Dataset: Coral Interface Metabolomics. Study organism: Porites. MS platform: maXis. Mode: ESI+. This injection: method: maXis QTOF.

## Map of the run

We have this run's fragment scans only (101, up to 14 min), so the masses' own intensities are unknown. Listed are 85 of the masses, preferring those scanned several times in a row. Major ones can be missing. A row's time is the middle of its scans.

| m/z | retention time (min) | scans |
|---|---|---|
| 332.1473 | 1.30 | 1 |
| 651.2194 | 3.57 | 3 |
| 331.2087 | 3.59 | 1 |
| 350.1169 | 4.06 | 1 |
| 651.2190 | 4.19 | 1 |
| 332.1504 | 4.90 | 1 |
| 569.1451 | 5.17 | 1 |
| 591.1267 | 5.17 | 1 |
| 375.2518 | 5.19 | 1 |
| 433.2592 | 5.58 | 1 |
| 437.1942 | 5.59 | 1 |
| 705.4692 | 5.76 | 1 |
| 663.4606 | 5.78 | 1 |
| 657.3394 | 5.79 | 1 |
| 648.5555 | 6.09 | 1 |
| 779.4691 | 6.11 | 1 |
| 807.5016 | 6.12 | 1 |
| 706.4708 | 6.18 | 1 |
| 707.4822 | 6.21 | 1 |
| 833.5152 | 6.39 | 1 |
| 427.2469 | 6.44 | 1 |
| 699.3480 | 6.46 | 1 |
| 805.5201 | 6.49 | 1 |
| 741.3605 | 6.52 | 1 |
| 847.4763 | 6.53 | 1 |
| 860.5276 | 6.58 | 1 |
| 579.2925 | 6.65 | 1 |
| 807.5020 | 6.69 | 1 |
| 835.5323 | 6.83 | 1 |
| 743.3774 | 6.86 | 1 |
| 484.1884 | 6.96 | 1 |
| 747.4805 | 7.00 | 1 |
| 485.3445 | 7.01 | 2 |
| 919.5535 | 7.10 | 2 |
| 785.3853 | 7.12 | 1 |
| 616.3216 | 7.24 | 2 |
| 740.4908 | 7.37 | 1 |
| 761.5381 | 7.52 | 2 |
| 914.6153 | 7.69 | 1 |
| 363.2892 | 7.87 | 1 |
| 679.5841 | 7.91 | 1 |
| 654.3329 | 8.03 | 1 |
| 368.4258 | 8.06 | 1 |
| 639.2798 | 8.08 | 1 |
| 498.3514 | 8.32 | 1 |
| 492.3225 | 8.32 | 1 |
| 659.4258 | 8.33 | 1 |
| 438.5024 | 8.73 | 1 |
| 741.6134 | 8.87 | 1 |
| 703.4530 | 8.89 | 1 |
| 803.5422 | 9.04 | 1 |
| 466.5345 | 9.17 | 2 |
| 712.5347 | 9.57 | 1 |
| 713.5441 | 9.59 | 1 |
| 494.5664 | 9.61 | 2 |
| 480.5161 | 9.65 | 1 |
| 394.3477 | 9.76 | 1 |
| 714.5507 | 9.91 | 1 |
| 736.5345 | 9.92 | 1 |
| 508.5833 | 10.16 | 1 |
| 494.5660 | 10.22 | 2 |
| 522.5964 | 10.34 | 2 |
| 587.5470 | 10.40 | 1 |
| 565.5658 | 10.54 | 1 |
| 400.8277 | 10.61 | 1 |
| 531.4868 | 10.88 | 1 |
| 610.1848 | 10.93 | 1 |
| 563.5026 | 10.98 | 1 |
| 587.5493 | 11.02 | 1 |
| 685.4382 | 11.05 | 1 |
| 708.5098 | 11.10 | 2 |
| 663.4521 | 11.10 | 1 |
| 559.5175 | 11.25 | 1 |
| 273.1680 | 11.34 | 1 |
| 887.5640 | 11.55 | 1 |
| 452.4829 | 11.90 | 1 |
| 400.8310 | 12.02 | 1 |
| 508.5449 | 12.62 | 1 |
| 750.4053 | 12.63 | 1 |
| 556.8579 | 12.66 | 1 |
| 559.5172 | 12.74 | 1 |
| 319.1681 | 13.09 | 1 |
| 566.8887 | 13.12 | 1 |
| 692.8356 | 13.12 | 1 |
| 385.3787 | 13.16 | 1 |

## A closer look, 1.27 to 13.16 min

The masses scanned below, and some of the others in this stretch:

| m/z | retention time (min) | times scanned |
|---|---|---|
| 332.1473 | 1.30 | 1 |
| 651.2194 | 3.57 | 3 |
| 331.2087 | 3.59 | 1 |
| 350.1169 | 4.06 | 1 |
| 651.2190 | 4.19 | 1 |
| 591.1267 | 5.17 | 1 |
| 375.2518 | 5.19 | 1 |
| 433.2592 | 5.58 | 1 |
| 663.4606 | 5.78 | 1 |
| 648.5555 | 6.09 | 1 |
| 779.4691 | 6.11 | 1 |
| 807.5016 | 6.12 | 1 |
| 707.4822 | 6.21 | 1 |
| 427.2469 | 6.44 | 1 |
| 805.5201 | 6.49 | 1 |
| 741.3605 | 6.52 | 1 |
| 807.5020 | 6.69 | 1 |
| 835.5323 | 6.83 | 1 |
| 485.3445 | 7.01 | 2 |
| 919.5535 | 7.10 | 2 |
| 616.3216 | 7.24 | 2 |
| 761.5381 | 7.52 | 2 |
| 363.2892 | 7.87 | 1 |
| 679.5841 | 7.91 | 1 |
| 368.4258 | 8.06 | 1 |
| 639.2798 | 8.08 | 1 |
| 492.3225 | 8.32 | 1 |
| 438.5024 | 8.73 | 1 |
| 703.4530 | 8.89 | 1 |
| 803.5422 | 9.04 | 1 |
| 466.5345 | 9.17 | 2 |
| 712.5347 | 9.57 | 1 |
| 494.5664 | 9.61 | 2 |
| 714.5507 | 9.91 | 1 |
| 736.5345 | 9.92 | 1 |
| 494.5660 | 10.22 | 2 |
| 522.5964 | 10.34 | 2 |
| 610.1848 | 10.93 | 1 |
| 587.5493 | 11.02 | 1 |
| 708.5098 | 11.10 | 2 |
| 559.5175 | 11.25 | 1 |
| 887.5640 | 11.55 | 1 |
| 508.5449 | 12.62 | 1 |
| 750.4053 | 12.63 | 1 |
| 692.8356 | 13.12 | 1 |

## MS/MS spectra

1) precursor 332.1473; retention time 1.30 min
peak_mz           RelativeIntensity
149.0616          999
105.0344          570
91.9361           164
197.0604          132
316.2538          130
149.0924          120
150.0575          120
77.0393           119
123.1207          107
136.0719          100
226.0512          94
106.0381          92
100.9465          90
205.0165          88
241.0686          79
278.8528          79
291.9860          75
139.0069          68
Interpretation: Low-mass fragments fit 149.0924 C5H13N2O3+, 77.0393 C6H5+.

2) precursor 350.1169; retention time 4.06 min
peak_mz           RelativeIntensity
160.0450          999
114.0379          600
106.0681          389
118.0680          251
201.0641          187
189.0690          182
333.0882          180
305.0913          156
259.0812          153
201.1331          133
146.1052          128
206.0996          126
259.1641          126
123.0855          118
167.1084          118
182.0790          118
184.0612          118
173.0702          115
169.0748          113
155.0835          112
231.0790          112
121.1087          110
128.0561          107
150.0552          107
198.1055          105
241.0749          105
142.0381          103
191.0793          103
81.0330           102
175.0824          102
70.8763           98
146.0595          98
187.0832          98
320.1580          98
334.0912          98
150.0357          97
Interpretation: Ion formula probably C16H20N3O4S+.

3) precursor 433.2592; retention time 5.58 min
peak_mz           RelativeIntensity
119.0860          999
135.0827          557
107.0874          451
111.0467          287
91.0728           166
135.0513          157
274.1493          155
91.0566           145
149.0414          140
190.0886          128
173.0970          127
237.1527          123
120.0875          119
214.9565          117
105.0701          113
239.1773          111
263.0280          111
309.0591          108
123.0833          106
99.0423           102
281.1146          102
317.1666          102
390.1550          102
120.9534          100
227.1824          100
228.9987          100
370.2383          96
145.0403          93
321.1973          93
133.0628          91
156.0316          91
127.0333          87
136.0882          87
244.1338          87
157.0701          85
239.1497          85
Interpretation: Low-mass fragments fit 119.0860 C9H11+, 105.0701 C8H9+.

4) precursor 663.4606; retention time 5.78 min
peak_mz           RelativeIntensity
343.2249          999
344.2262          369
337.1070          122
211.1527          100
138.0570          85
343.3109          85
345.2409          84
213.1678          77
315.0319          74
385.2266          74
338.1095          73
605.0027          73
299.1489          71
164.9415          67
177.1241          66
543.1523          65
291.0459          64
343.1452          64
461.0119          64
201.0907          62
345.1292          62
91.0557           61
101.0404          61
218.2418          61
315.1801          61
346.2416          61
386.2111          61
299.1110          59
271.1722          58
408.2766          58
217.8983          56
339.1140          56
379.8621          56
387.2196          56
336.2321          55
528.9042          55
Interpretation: Ion formula probably C40H64NaO6+. (p = 0.83).
Peaks:
- 343.2249 = C20H32NaO3+
- 315.1801 = C16H27O6+
- 299.1489 = C15H23O6+
- 201.0907 = C13H13O2+
- 177.1241 = C10H18NaO+

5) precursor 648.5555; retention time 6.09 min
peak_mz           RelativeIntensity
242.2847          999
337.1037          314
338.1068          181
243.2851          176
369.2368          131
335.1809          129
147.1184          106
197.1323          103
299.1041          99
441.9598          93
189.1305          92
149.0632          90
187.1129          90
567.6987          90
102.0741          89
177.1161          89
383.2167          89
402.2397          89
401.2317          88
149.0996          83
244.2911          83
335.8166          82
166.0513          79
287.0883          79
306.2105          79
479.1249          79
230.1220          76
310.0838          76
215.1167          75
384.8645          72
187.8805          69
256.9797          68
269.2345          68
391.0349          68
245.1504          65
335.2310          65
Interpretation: Ion formula probably C40H74NO5+. (p = 0.83).
Peaks:
- 242.2847 = C16H36N+
- 197.1323 = C15H17+

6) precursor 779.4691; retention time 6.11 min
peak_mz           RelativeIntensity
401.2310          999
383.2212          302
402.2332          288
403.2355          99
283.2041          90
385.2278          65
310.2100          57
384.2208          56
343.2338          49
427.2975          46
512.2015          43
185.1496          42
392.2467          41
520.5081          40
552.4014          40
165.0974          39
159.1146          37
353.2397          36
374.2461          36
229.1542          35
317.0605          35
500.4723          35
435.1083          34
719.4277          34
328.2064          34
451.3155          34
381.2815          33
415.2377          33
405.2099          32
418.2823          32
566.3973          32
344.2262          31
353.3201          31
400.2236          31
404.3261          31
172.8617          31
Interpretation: Ion formula probably C44H68NaO10+. (p = 0.68)

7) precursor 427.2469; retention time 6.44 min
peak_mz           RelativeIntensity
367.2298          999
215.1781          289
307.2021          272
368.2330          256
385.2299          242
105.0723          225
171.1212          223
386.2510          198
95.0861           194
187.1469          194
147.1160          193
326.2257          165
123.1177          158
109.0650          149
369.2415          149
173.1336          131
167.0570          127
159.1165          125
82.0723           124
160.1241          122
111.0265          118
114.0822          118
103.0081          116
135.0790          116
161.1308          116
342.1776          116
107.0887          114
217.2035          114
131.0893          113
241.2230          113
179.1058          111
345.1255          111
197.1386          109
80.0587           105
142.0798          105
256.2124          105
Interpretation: Ion formula probably C26H35O5+.

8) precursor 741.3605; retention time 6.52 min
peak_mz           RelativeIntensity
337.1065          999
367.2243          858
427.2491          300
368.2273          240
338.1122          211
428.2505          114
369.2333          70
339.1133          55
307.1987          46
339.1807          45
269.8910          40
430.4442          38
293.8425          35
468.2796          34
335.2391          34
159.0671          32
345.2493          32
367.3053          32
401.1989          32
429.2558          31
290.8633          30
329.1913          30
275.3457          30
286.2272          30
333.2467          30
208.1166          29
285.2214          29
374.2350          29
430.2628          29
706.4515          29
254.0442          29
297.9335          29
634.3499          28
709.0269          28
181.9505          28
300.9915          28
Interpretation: Tentative formulas, best first: C34H58N2NaO12S+ 0.09.

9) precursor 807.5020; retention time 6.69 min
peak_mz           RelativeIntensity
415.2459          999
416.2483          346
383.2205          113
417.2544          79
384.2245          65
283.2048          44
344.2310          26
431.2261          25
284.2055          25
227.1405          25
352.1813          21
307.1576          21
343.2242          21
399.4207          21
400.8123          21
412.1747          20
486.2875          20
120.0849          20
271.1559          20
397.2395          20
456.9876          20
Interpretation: Ion formula probably C46H72NaO10+. (p = 0.86).
Peaks:
- 283.2048 = C20H27O+

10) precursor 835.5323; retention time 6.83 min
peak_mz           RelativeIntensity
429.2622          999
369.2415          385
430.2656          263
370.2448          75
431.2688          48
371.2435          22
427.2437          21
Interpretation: Ion formula probably C48H76NaO10+. (p = 0.81)

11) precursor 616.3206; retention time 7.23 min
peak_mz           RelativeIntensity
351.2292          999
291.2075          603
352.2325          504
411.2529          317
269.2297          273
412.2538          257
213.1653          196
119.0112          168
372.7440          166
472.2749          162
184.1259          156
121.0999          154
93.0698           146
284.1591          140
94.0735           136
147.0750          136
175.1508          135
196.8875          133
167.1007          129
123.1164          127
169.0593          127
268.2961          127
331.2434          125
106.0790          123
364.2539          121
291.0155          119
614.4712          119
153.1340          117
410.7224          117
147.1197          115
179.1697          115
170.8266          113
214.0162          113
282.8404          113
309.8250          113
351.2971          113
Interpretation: Low-mass fragments fit 123.1164 C9H15+, 93.0698 C7H9+.

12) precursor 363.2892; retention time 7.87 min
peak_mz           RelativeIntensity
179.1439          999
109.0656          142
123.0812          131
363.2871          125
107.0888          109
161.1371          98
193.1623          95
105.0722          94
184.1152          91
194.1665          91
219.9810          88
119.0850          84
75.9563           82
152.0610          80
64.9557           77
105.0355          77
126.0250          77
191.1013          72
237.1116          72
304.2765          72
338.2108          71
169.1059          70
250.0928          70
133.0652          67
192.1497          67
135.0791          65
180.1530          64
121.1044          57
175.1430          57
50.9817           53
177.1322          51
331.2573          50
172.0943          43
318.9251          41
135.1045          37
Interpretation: Ion formula probably C23H39O3+. (p = 0.82).
Ranked candidates for C23H38O3 [M+H]+:
- methyl 11-(3,4-dimethyl-5-pentylfuran-2-yl)undec-10-enoate, CCCCCc1oc(C=CCCCCCCCCC(=O)OC)c(C)c1C (0.14)
- C=C(C)Cc1cc(CCCCCC)oc1CCCCCCCC(=O)OC (0.07)
- something else (0.79)
Peaks:
- 363.2871 = C23H39O3+ (precursor)
- 179.1439 = C12H19O+
- 133.0652 = C9H9O+
- 123.0812 = C8H11O+
- 119.0850 = C9H11+
- 109.0656 = C7H9O+

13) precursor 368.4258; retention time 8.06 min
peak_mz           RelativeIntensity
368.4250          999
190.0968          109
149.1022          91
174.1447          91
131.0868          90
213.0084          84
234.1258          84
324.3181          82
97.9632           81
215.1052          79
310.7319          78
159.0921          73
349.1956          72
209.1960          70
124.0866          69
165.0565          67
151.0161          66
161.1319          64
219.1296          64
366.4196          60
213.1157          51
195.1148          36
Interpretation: Ion formula probably C25H54N+. This scan alone may not settle the call.

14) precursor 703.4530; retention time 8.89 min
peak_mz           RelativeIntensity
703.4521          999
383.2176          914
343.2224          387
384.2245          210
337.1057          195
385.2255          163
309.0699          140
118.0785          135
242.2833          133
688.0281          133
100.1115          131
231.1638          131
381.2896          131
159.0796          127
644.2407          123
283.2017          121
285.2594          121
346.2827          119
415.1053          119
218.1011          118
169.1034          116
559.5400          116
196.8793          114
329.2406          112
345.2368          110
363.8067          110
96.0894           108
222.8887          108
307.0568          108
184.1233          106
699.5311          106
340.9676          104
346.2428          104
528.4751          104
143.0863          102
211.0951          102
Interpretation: Low-mass fragments fit 143.0863 C11H11+, 100.1115 C6H14N+.

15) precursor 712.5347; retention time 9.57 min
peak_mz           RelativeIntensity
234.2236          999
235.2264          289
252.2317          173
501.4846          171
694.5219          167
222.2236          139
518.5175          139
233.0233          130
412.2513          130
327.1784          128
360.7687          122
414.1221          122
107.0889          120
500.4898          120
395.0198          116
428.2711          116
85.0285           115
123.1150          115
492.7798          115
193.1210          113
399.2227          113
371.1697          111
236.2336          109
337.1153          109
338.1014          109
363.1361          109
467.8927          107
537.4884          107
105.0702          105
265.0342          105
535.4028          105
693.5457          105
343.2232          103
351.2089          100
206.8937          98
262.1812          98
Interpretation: Ion formula probably C40H74NO9+. This scan alone may not settle the call.

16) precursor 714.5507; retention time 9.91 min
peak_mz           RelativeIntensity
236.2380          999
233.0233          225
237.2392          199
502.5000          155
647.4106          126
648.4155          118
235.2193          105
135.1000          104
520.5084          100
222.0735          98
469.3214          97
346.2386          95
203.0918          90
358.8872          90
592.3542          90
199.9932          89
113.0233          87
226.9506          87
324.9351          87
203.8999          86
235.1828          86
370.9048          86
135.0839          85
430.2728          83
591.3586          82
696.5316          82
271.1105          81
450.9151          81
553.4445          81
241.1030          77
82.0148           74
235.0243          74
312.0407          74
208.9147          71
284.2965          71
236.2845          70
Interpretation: The ion is C40H76NO9+. (p = 0.95).
Peaks:
- 553.4445 = C33H61O6+
- 520.5084 = C34H66NO2+
- 502.5000 = C34H64NO+
- 346.2386 = C21H32NO3+
- 271.1105 = C20H15O+
- 236.2380 = C16H30N+
- 235.0243 = C11H7O6+
- 203.0918 = C9H15O5+
- 113.0233 = C5H5O3+

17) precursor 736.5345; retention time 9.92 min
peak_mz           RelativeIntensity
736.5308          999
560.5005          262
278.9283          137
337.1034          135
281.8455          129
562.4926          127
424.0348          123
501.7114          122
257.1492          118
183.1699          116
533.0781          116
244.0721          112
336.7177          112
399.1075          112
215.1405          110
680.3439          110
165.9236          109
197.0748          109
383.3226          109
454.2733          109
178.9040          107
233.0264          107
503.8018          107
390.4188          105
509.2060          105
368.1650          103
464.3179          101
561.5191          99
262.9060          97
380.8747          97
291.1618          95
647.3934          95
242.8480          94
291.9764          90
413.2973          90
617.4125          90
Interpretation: The ion is C40H75NNaO9+. This ion alone may not settle the call.

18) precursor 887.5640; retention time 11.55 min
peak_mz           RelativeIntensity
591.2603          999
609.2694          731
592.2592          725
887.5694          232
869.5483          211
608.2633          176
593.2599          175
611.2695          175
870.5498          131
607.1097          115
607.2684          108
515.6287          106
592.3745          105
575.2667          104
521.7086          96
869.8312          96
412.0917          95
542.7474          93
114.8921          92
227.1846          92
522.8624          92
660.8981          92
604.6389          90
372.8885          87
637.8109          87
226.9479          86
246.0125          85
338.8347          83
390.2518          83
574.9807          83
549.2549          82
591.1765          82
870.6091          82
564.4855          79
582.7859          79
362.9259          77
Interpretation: Ion formula probably C55H75N4O6+. (p = 0.58).
Ranked candidates for C55H74N4O6 [M+H]+:
- Bacteriochlorophyll B, CC=C1c2cc3[nH]c4c(c3C)C(=O)C(C(=O)OC)c4c3nc(cc4[nH]c(cc(n2)C1C)c(C(C)=O)c4C)C(C)C3CCC(=O)OCC=C(C)CCCC(C)CCCC(C)CCCC(C)C (0.38)
- something else (0.62)
Peaks:
- 887.5694 = C55H75N4O6+ (precursor)
- 609.2694 = C35H37N4O6+
- 608.2633 = C35H36N4O6+•
- 607.2684 = C36H37N3O6+•
- 592.3745 = C35H50N3O5+
- 592.2592 = C36H36N2O6+•
- 591.2603 = C35H35N4O5+
- 575.2667 = C35H35N4O4+
- 412.0917 = C23H14N3O5+

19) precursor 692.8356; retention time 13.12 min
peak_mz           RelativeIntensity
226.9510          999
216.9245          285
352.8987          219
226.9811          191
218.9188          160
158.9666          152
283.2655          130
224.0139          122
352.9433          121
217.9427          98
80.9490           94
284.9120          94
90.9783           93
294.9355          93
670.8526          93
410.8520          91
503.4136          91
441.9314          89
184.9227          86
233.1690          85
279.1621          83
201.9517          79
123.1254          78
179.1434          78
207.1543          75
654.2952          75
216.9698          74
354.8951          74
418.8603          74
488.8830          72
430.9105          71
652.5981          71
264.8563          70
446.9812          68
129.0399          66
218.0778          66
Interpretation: Likely inorganic or metal-containing ion. (p = 0.65)

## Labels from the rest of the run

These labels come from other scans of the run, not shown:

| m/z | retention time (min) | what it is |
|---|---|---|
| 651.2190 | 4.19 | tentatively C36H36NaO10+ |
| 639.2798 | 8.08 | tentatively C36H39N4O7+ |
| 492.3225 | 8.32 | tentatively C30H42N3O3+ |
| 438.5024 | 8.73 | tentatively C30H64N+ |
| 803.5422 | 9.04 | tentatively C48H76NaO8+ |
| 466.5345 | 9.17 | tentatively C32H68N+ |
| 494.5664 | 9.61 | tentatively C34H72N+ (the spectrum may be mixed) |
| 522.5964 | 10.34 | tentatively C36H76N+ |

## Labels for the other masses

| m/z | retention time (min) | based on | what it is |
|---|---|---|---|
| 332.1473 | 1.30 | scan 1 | unassigned |
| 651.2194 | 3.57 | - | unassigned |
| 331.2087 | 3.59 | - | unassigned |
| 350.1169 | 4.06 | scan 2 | tentatively C16H20N3O4S+ |
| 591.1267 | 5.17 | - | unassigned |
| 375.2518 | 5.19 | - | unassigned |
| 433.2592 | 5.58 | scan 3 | unassigned |
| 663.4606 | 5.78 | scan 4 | tentatively C40H64NaO6+ |
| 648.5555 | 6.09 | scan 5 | tentatively C40H74NO5+ |
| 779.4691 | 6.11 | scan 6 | tentatively C44H68NaO10+ |
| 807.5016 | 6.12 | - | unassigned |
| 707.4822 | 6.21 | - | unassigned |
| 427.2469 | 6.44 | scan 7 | tentatively C26H35O5+ |
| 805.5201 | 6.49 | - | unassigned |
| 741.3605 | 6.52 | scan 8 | unassigned |
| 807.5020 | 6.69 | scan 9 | tentatively C46H72NaO10+ |
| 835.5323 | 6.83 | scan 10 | tentatively C48H76NaO10+ |
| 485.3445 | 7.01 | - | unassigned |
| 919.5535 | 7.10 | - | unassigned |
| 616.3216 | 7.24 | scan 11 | unassigned |
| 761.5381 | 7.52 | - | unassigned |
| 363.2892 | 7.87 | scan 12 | tentatively C23H39O3+ |
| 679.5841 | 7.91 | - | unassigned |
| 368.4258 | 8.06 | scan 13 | tentatively C25H54N+ |
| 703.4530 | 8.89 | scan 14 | unassigned |
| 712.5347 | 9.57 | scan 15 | tentatively C40H74NO9+ |
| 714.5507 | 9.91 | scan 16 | C40H76NO9+ |
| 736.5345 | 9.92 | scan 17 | probably C40H75NNaO9+ |
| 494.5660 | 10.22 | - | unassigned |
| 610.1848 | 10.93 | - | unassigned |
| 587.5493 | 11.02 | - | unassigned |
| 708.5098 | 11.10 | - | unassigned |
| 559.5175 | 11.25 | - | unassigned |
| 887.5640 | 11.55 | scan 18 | tentatively C55H75N4O6+ |
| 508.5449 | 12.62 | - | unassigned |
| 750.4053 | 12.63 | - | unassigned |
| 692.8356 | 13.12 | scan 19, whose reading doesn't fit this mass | unassigned |